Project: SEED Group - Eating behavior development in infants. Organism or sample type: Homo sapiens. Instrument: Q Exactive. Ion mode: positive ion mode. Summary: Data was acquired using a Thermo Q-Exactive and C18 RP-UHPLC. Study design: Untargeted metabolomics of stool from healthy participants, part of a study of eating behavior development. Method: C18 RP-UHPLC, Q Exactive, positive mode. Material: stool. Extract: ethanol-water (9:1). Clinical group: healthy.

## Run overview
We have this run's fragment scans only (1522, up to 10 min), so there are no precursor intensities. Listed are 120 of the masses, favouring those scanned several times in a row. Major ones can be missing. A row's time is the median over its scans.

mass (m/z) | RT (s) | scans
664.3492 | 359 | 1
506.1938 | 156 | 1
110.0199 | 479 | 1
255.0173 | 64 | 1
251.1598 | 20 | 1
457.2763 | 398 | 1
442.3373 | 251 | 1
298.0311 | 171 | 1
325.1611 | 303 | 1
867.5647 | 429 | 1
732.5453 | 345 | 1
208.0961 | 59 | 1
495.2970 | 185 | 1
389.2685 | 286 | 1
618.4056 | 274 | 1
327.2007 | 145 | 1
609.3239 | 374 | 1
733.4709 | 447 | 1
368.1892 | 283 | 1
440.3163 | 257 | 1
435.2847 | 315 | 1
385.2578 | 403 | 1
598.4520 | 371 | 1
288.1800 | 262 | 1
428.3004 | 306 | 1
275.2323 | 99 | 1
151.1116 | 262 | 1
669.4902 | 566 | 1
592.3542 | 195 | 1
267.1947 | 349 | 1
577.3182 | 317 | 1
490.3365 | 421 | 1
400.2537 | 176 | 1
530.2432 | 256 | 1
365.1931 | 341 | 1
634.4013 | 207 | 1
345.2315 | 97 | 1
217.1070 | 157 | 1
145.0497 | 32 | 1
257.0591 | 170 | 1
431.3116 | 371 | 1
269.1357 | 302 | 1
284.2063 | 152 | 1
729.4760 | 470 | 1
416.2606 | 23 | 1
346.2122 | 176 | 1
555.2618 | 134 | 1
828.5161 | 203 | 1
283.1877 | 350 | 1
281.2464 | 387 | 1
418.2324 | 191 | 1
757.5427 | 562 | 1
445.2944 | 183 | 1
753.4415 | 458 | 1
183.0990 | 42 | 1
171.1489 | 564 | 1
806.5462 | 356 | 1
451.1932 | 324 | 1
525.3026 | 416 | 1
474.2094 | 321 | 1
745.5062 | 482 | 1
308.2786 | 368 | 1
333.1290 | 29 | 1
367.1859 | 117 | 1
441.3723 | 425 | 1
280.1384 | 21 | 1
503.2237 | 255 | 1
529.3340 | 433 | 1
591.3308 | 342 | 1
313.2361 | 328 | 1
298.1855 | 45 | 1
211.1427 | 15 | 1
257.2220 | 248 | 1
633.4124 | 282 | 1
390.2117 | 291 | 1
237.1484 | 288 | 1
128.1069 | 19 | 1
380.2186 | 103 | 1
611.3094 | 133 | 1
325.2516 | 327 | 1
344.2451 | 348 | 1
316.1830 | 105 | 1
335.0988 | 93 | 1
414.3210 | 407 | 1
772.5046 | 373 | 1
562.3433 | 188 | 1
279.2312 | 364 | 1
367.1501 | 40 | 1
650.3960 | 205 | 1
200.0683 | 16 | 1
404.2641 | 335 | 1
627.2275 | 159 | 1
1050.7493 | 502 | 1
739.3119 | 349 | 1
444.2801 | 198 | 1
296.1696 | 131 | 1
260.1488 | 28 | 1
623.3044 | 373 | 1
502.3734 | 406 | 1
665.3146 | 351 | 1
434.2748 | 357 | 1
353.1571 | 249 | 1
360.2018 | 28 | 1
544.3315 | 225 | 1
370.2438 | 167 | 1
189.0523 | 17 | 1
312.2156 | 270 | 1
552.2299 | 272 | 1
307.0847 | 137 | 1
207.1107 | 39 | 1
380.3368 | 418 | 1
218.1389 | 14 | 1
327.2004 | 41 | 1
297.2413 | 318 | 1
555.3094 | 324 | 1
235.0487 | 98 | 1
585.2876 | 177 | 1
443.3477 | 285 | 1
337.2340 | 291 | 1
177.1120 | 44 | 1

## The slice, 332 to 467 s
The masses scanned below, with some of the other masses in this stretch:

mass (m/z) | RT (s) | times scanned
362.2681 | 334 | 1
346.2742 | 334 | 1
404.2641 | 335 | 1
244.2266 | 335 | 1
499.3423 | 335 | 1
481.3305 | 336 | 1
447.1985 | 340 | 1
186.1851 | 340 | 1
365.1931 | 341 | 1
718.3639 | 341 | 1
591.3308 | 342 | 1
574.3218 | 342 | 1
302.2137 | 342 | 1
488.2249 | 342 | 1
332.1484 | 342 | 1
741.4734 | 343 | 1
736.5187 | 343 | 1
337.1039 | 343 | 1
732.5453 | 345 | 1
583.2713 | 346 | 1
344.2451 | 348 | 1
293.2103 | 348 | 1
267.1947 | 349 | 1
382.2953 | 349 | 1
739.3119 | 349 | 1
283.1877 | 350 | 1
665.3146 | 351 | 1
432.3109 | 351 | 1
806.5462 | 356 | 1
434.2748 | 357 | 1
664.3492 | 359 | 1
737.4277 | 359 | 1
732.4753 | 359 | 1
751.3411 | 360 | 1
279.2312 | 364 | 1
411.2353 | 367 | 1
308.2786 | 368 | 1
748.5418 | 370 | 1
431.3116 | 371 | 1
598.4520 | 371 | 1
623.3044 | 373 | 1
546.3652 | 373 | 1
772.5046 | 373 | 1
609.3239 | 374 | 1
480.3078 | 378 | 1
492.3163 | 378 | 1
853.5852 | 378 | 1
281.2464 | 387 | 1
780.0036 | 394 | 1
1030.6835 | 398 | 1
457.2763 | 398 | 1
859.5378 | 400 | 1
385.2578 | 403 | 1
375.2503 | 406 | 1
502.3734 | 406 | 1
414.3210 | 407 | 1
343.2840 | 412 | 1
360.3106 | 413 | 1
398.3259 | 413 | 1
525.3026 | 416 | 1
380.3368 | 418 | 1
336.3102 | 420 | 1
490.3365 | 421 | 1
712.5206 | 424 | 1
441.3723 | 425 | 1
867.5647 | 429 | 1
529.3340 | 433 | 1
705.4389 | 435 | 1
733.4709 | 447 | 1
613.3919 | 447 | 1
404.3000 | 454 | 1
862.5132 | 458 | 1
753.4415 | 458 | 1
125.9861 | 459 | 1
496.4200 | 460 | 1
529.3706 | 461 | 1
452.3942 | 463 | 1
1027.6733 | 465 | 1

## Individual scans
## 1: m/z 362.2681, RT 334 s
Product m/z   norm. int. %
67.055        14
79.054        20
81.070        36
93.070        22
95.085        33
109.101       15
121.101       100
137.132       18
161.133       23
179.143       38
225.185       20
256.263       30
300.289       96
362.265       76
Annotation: Composition C22H36NO3+; not identified further. (p = 1.00).
Fragment ions:
  362.265 C22H36NO3+ precursor
  225.185 C14H25O2+
  179.143 C12H19O+
  161.133 C12H17+
  137.132 C10H17+
  121.101 C9H13+
  109.101 C8H13+
  95.085 C7H11+
  93.070 C7H9+
  81.070 C6H9+
  79.054 C6H7+
  67.055 C5H7+

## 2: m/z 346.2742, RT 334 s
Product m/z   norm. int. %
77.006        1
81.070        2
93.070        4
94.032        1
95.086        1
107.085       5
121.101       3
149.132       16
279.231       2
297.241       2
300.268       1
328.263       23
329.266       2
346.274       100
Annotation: Likely formula C22H35NO2 ([M+H]+, ion C22H36NO2+). (p = 0.84).
Fragment ions:
  346.274 C22H36NO2+ precursor
  328.263 C22H34NO+
  300.268 C21H34N+
  279.231 C18H31O2+
  149.132 C11H17+
  121.101 C9H13+
  107.085 C8H11+
  95.086 C7H11+
  93.070 C7H9+
  81.070 C6H9+

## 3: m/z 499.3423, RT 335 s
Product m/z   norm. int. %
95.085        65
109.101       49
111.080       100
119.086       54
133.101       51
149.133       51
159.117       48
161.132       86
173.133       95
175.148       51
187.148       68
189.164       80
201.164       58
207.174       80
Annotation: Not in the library, but it fragments like 3-Hydroxy-11-ursen-28,13-olide (CC1CCC23CCC4(C)C5(C)CCC6C(C)(C)C(O)CCC6(C)C5C=CC4(OC2=O)C3C1C) offset by +43.9898 = +CO2. Likely C31H46O5, observed as [M+H]+. Treat the relationship as a lead only.
Fragment ions:
  207.174 C14H23O+
  201.164 C15H21+
  189.164 C14H21+
  187.148 C14H19+
  175.148 C13H19+
  173.133 C13H17+
  161.132 C12H17+
  159.117 C12H15+
  149.133 C11H17+
  119.086 C9H11+
  111.080 C7H11O+
  109.101 C8H13+
  95.085 C7H11+

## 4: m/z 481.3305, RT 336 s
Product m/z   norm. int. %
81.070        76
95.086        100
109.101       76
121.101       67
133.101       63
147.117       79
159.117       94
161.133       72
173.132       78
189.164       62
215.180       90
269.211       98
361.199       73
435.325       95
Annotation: Elutes with scan 3, and together they fit one molecule, C31H46O5, as [M+H]+ there and [M+H-H2O]+ here. That would make the ion C31H45O4+.
Fragment ions:
  435.325 C30H43O2+
  269.211 C16H29O3+
  215.180 C16H23+
  189.164 C14H21+
  173.132 C13H17+
  161.133 C12H17+
  159.117 C12H15+
  147.117 C11H15+
  121.101 C9H13+
  109.101 C8H13+
  95.086 C7H11+
  81.070 C6H9+

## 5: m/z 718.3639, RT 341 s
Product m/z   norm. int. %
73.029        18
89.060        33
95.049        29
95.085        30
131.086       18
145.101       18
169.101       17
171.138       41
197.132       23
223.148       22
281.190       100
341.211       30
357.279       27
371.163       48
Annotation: Likely formula C34H52O15 ([M+NH4]+, ion C34H56NO15+). (p = 0.79).
Fragment ions:
  371.163 C25H23O3+
  357.279 C24H37O2+
  341.211 C22H29O3+
  281.190 C20H25O+
  223.148 C17H19+
  197.132 C15H17+
  171.138 C10H19O2+
  169.101 C13H13+
  145.101 C11H13+
  131.086 C10H11+
  95.085 C7H11+
  95.049 C6H7O+
  89.060 C4H9O2+
  73.029 C3H5O2+

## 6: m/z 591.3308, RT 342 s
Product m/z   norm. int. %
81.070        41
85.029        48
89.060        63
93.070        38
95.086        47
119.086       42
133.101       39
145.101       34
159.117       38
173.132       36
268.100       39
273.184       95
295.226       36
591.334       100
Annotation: Likely formula C27H52O12 ([M+Na]+, ion C27H52NaO12+). (p = 0.90). Likely class: Carboxylic acids and derivatives. Another ion of the same compound would help confirm this.
Fragment ions:
  591.334 C27H52NaO12+ precursor
  295.226 C18H31O3+
  273.184 C18H25O2+
  173.132 C13H17+
  159.117 C12H15+
  145.101 C11H13+
  119.086 C9H11+
  95.086 C7H11+
  93.070 C7H9+
  89.060 C4H9O2+
  85.029 C4H5O2+
  81.070 C6H9+

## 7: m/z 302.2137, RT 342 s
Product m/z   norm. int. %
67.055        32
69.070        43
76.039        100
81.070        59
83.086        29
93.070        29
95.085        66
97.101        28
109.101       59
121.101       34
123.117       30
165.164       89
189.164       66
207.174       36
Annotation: Best ion formula, uncertain: C16H32NO2S+. (p = 0.81).
Fragment ions:
  207.174 C14H23O+
  189.164 C14H21+
  165.164 C12H21+
  123.117 C9H15+
  121.101 C9H13+
  109.101 C8H13+
  97.101 C7H13+
  95.085 C7H11+
  93.070 C7H9+
  83.086 C6H11+
  81.070 C6H9+
  76.039 C2H6NO2+
  69.070 C5H9+
  67.055 C5H7+

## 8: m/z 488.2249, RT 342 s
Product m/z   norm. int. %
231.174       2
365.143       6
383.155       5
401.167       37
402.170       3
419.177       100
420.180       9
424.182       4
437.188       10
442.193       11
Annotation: Tentative formulas, best first: C19H39NO11P+, score 0.18.

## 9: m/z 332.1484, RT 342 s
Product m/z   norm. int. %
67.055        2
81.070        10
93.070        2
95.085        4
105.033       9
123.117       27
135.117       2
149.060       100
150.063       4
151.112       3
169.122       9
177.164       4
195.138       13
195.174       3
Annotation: [M+NH4]+ of C18H18O5, probably Diethylene glycol dibenzoate, O=C(OCCOCCOC(=O)c1ccccc1)c1ccccc1. (p = 0.88).
Ranked candidates for C18H18O5 [M+NH4]+:
  Diethylene glycol dibenzoate, O=C(OCCOCCOC(=O)c1ccccc1)c1ccccc1 88%
  not listed 12%
Fragment ions:
  195.138 C12H19O2+
  169.122 C10H17O2+
  149.060 C9H9O2+ (*CCOC(=O)c1ccccc1)
  123.117 C9H15+
  105.033 C7H5O+ benzoyl
  81.070 C6H9+

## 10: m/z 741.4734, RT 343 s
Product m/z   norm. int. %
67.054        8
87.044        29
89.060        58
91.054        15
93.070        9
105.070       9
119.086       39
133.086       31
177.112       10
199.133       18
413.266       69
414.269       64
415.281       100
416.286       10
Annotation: Fragments with one fitting formula: 119.086 C9H11+, 105.070 C8H9+, 93.070 C7H9+, 91.054 C7H7+, 89.060 C4H9O2+, 87.044 C4H7O2+, 67.054 C5H7+.

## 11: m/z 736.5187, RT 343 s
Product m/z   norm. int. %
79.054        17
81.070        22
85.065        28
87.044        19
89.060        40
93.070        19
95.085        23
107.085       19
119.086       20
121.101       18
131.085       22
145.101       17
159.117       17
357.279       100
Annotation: Tentative formulas, best first: C38H74NO12+, score 0.51. Assuming C38H74NO12+: fragments: 357.279 C24H37O2+, 159.117 C12H15+, 145.101 C11H13+, 131.085 C10H11+, 121.101 C9H13+, 119.086 C9H11+, 107.085 C8H11+, 95.085 C7H11+, 93.070 C7H9+, 89.060 C4H9O2+, 87.044 C4H7O2+, 85.065 C5H9O+, 81.070 C6H9+, 79.054 C6H7+.

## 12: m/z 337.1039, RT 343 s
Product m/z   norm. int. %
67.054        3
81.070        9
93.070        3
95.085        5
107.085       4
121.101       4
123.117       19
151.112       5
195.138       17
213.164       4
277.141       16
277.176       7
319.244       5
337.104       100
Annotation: Appears at about the same time as scan 9, and together they fit one molecule, C18H18O5, as [M+NH4]+ there and [M+Na]+ here. The ion is then C18H18NaO5+.

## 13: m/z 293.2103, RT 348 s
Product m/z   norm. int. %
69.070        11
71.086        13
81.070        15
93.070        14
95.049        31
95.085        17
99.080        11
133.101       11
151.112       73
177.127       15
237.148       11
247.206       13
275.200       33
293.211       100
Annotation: Composition C18H29O3+; not identified further. (p = 1.00).
Fragment ions:
  293.211 C18H29O3+ precursor
  275.200 C18H27O2+
  247.206 C17H27O+
  237.148 C14H21O3+
  177.127 C12H17O+
  151.112 C10H15O+
  99.080 C6H11O+
  95.085 C7H11+
  95.049 C6H7O+
  93.070 C7H9+
  81.070 C6H9+
  71.086 C5H11+
  69.070 C5H9+

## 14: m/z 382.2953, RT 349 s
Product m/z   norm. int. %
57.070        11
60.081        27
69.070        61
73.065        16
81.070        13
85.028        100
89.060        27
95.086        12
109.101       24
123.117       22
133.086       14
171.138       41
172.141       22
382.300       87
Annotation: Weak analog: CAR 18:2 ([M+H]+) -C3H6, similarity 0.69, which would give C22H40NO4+. Fragments with one fitting formula: 123.117 C9H15+, 109.101 C8H13+, 95.086 C7H11+, 89.060 C4H9O2+, 85.028 C4H5O2+, 81.070 C6H9+, 73.065 C4H9O+, 69.070 C5H9+, 60.081 C3H10N+, 57.070 C4H9+.

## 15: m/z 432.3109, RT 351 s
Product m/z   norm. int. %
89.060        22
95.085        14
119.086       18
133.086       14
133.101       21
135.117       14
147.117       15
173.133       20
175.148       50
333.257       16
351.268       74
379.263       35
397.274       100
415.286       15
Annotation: Likely formula C26H38O4 ([M+NH4]+, ion C26H42NO4+). (p = 0.99).
Fragment ions:
  415.286 C26H39O4+
  397.274 C26H37O3+
  379.263 C26H35O2+
  351.268 C25H35O+
  333.257 C25H33+
  175.148 C13H19+
  173.133 C13H17+
  147.117 C11H15+
  135.117 C10H15+
  119.086 C9H11+
  95.085 C7H11+

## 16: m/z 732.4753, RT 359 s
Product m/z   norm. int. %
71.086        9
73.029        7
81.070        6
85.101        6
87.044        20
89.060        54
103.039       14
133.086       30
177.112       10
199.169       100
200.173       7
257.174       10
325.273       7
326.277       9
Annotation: Tentatively CCCCCCCCCC(=O)OCCOCCOCCOCCOCCOCCOCCOCCOCCOCCOCCOCC(=O)O (C34H66O15, [M+NH4]+). (p = 0.53). Likely class: Carboxylic acids and derivatives.
Ranked candidates for C34H66O15 [M+NH4]+:
  CCCCCCCCCC(=O)OCCOCCOCCOCCOCCOCCOCCOCCOCCOCCOCCOCC(=O)O 53%
  CCCCCCCCCC(=O)OCCOC(=O)COCCOCCOCCOCCOCCOCCOCCOCCOCCOCCO (in silico) 5%
  not listed 42%
Fragment ions:
  325.273 C20H37O3+
  257.174 C14H25O4+
  199.169 C12H23O2+
  177.112 C8H17O4+
  103.039 C4H7O3+
  89.060 C4H9O2+
  87.044 C4H7O2+
  85.101 C6H13+
  81.070 C6H9+
  73.029 C3H5O2+
  71.086 C5H11+

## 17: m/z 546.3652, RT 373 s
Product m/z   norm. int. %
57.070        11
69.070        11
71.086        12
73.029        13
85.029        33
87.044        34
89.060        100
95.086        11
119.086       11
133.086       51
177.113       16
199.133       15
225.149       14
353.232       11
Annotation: Tentative formulas, best first: C28H52NO9+, score 0.33. Fragments with one fitting formula: 119.086 C9H11+, 95.086 C7H11+, 89.060 C4H9O2+, 87.044 C4H7O2+, 85.029 C4H5O2+, 73.029 C3H5O2+, 71.086 C5H11+, 69.070 C5H9+, 57.070 C4H9+.

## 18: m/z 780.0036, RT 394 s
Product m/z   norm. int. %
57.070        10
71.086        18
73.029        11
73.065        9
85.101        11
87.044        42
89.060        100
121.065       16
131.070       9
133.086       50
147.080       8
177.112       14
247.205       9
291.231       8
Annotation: Fragments with one fitting formula: 131.070 C6H11O3+, 89.060 C4H9O2+, 87.044 C4H7O2+, 85.101 C6H13+, 73.065 C4H9O+, 73.029 C3H5O2+, 71.086 C5H11+, 57.070 C4H9+.

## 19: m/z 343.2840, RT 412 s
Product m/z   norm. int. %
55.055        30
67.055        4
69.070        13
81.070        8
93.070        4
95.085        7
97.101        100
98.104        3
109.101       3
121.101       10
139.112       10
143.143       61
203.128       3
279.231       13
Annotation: Likely formula C20H38O4 ([M+H]+, ion C20H39O4+). (p = 0.95). Likely class: Fatty Acyls.
Fragment ions:
  279.231 C18H31O2+
  143.143 C9H19O+
  139.112 C9H15O+
  121.101 C9H13+
  97.101 C7H13+
  95.085 C7H11+
  93.070 C7H9+
  81.070 C6H9+
  69.070 C5H9+
  55.055 C4H7+

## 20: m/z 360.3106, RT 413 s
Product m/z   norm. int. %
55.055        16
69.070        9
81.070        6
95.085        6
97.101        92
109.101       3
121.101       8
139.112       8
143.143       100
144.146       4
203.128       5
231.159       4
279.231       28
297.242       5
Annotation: Comes out with scan 19, and together they fit one molecule, C20H38O4, as [M+H]+ there and [M+NH4]+ here. The ion is then C20H42NO4+.
Fragment ions:
  297.242 C18H33O3+
  279.231 C18H31O2+
  203.128 C10H19O4+
  143.143 C9H19O+
  139.112 C9H15O+
  121.101 C9H13+
  97.101 C7H13+
  95.085 C7H11+
  81.070 C6H9+
  69.070 C5H9+
  55.055 C4H7+

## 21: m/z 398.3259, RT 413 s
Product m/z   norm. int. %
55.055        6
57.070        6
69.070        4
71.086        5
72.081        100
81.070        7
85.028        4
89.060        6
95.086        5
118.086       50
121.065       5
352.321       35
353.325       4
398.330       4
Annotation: Level 3: related to FA 18:2 amide of norvaline, with +H2O (+18.0106 Da). That gives C23H44NO4+. Likely change: water added: a hydrated form, or a less dehydrated ion of the same compound. The link is tentative.
Fragment ions:
  398.330 C23H44NO4+ precursor
  352.321 C22H42NO2+
  118.086 C5H12NO2+
  95.086 C7H11+
  81.070 C6H9+
  72.081 C4H10N+
  71.086 C5H11+
  69.070 C5H9+
  57.070 C4H9+
  55.055 C4H7+

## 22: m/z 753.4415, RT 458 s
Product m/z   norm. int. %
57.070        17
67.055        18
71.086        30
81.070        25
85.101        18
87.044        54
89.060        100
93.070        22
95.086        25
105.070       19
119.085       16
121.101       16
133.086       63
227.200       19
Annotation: Best ion formula, uncertain: C40H65O13+. (p = 0.57).
Fragment ions:
  227.200 C14H27O2+
  121.101 C9H13+
  119.085 C9H11+
  105.070 C8H9+
  95.086 C7H11+
  93.070 C7H9+
  89.060 C4H9O2+
  87.044 C4H7O2+
  85.101 C6H13+
  81.070 C6H9+
  71.086 C5H11+
  67.055 C5H7+
  57.070 C4H9+

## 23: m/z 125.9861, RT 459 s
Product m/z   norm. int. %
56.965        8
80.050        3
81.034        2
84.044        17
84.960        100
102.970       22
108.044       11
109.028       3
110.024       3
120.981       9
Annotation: Probably not a sample metabolite as such: calcium adduct ion, CaC3H4NO2+. (p = 0.65)

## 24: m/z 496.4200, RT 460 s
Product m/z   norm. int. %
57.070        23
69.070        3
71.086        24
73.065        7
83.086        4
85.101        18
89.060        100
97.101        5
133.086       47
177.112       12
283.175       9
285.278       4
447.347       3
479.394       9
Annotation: [M+NH4]+ of C26H54O7; a weak lead is 3,6,9,12,15,18-Hexaoxadotriacontan-1-ol, CCCCCCCCCCCCCCOCCOCCOCCOCCOCCOCCO or something close to it. (p = 0.58). Likely class: Organooxygen compounds.
Fragment ions:
  479.394 C26H55O7+
  283.175 C12H27O7+
  97.101 C7H13+
  85.101 C6H13+
  83.086 C6H11+
  73.065 C4H9O+
  71.086 C5H11+
  57.070 C4H9+

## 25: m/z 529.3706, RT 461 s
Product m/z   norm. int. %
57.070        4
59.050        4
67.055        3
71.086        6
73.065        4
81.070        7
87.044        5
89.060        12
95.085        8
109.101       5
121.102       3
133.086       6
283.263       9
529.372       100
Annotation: Tentative formulas, best first: C29H53O8+, score 0.29. Fragments with one fitting formula: 121.102 C9H13+, 109.101 C8H13+, 95.085 C7H11+, 89.060 C4H9O2+, 87.044 C4H7O2+, 81.070 C6H9+, 73.065 C4H9O+, 71.086 C5H11+, 67.055 C5H7+, 59.050 C3H7O+, 57.070 C4H9+.

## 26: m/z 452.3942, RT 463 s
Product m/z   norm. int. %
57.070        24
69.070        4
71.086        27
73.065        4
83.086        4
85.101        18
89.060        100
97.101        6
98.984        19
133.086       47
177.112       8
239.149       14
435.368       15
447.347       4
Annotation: [M+NH4]+ of C24H50O6; a weak lead is CCCCCCCCCCCCCCOCCOCCOCCOCCOCCO or something close to it. (p = 0.55). Likely class: Organooxygen compounds.
Fragment ions:
  435.368 C24H51O6+
  239.149 C10H23O6+
  97.101 C7H13+
  85.101 C6H13+
  73.065 C4H9O+
  71.086 C5H11+
  57.070 C4H9+

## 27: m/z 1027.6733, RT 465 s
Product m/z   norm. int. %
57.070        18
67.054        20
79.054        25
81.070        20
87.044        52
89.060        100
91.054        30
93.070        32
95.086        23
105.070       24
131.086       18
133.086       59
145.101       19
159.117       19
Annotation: Likely formula C50H100O19 ([M+Na]+, ion C50H100NaO19+). Another ion of the same compound would help confirm this. (p = 0.84).
Fragment ions:
  159.117 C12H15+
  145.101 C11H13+
  131.086 C10H11+
  105.070 C8H9+
  95.086 C7H11+
  93.070 C7H9+
  91.054 C7H7+
  89.060 C4H9O2+
  87.044 C4H7O2+
  81.070 C6H9+
  79.054 C6H7+
  67.054 C5H7+
  57.070 C4H9+

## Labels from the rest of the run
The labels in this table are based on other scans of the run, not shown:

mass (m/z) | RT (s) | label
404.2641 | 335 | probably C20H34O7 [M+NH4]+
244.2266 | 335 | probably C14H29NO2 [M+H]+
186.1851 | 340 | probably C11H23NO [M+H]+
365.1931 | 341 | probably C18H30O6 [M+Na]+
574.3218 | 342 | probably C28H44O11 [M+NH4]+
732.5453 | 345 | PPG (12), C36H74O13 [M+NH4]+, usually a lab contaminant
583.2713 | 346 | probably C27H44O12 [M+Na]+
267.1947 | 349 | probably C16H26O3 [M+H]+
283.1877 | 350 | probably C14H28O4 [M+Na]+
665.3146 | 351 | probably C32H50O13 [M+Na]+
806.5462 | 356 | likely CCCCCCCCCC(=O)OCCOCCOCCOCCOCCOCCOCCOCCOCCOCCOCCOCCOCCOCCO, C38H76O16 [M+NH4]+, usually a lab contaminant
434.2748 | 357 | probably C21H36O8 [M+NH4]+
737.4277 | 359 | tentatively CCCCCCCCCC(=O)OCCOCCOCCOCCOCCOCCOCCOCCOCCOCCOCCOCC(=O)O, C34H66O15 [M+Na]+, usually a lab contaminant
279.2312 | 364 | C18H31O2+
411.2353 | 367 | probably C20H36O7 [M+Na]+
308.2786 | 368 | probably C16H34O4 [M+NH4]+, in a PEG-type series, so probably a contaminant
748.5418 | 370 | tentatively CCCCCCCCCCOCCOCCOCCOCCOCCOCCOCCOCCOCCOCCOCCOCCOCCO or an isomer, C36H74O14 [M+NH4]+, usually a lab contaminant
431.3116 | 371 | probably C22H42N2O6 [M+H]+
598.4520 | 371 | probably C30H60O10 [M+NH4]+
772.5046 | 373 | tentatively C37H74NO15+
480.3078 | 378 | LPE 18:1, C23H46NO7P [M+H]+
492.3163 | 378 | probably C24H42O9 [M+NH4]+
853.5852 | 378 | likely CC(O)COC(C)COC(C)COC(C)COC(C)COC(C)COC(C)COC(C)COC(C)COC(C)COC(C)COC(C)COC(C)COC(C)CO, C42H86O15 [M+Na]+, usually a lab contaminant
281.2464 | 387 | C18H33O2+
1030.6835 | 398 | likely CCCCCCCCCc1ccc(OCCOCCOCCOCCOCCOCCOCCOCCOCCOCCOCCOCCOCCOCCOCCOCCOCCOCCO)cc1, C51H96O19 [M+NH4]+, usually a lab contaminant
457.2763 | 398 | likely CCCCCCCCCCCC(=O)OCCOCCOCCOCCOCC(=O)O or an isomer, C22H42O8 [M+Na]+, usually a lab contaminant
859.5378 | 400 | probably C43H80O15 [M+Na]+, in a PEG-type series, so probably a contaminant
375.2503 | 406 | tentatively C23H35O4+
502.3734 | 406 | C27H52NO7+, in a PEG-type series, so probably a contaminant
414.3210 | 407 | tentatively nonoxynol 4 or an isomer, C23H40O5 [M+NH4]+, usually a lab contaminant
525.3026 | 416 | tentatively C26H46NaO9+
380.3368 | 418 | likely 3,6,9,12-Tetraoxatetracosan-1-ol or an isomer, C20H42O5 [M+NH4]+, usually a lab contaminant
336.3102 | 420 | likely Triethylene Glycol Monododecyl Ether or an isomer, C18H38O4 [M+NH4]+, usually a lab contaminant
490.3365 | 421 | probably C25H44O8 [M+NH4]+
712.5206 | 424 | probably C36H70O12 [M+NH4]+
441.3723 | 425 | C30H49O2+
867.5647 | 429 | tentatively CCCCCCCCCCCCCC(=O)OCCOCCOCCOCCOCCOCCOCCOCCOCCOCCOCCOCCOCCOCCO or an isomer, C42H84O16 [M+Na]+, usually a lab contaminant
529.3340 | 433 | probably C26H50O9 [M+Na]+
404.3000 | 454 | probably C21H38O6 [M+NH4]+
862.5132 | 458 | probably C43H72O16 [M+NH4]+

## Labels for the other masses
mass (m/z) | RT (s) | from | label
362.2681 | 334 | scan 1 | C22H36NO3+
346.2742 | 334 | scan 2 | probably C22H35NO2 [M+H]+
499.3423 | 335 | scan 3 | probably C31H46O5 [M+H]+
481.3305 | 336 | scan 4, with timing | probably [M+H-H2O]+ of the molecule that gives 499.3423 (C31H46O5)
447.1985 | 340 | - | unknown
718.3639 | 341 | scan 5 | probably C34H52O15 [M+NH4]+
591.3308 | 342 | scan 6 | probably C27H52O12 [M+Na]+
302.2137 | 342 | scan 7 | tentatively C16H32NO2S+
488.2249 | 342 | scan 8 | unknown
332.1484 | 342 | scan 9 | likely Diethylene glycol dibenzoate, C18H18O5 [M+NH4]+, usually a lab contaminant
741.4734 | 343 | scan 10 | unknown
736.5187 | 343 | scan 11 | unknown
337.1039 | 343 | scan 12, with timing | probably [M+Na]+ of the molecule that gives 332.1484 (likely Diethylene glycol dibenzoate), usually a lab contaminant
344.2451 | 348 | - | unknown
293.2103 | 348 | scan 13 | C18H29O3+
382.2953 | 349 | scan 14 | unknown
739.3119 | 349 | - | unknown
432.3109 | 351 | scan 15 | probably C26H38O4 [M+NH4]+
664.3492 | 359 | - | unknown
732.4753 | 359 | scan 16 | tentatively CCCCCCCCCC(=O)OCCOCCOCCOCCOCCOCCOCCOCCOCCOCCOCCOCC(=O)O, C34H66O15 [M+NH4]+, usually a lab contaminant
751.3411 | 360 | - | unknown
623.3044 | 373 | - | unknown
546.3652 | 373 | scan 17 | unknown
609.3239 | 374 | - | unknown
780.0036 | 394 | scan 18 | unknown
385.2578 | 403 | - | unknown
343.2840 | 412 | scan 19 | probably C20H38O4 [M+H]+
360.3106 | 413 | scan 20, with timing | probably [M+NH4]+ of the molecule that gives 343.2840 (C20H38O4)
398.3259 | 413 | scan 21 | C23H44NO4+
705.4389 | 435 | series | likely a PEG-type polymer or detergent, in a series 44.026 Da apart in neutral mass
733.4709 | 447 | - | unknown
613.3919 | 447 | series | likely a PEG-type polymer or detergent, in a series 44.026 Da apart in neutral mass
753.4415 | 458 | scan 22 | tentatively C40H65O13+
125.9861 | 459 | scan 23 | probably a calcium adduct ion
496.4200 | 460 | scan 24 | tentatively 3,6,9,12,15,18-Hexaoxadotriacontan-1-ol or an isomer, C26H54O7 [M+NH4]+, usually a lab contaminant
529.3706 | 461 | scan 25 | unknown
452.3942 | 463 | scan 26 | tentatively CCCCCCCCCCCCCCOCCOCCOCCOCCOCCO or an isomer, C24H50O6 [M+NH4]+, usually a lab contaminant
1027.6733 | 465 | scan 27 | probably C50H100O19 [M+Na]+

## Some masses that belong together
- At 335 s, 2 masses probably come from one molecule, C31H46O5: 499.3423 [M+H]+ and 481.3305 [M+H-H2O]+.
- At 342 s, 2 masses probably come from one molecule, likely Diethylene glycol dibenzoate (C18H18O5), usually a lab contaminant: 332.1484 [M+NH4]+ and 337.1039 [M+Na]+.
- At 412 s, 2 masses probably come from one molecule, C20H38O4: 343.2840 [M+H]+ and 360.3106 [M+NH4]+.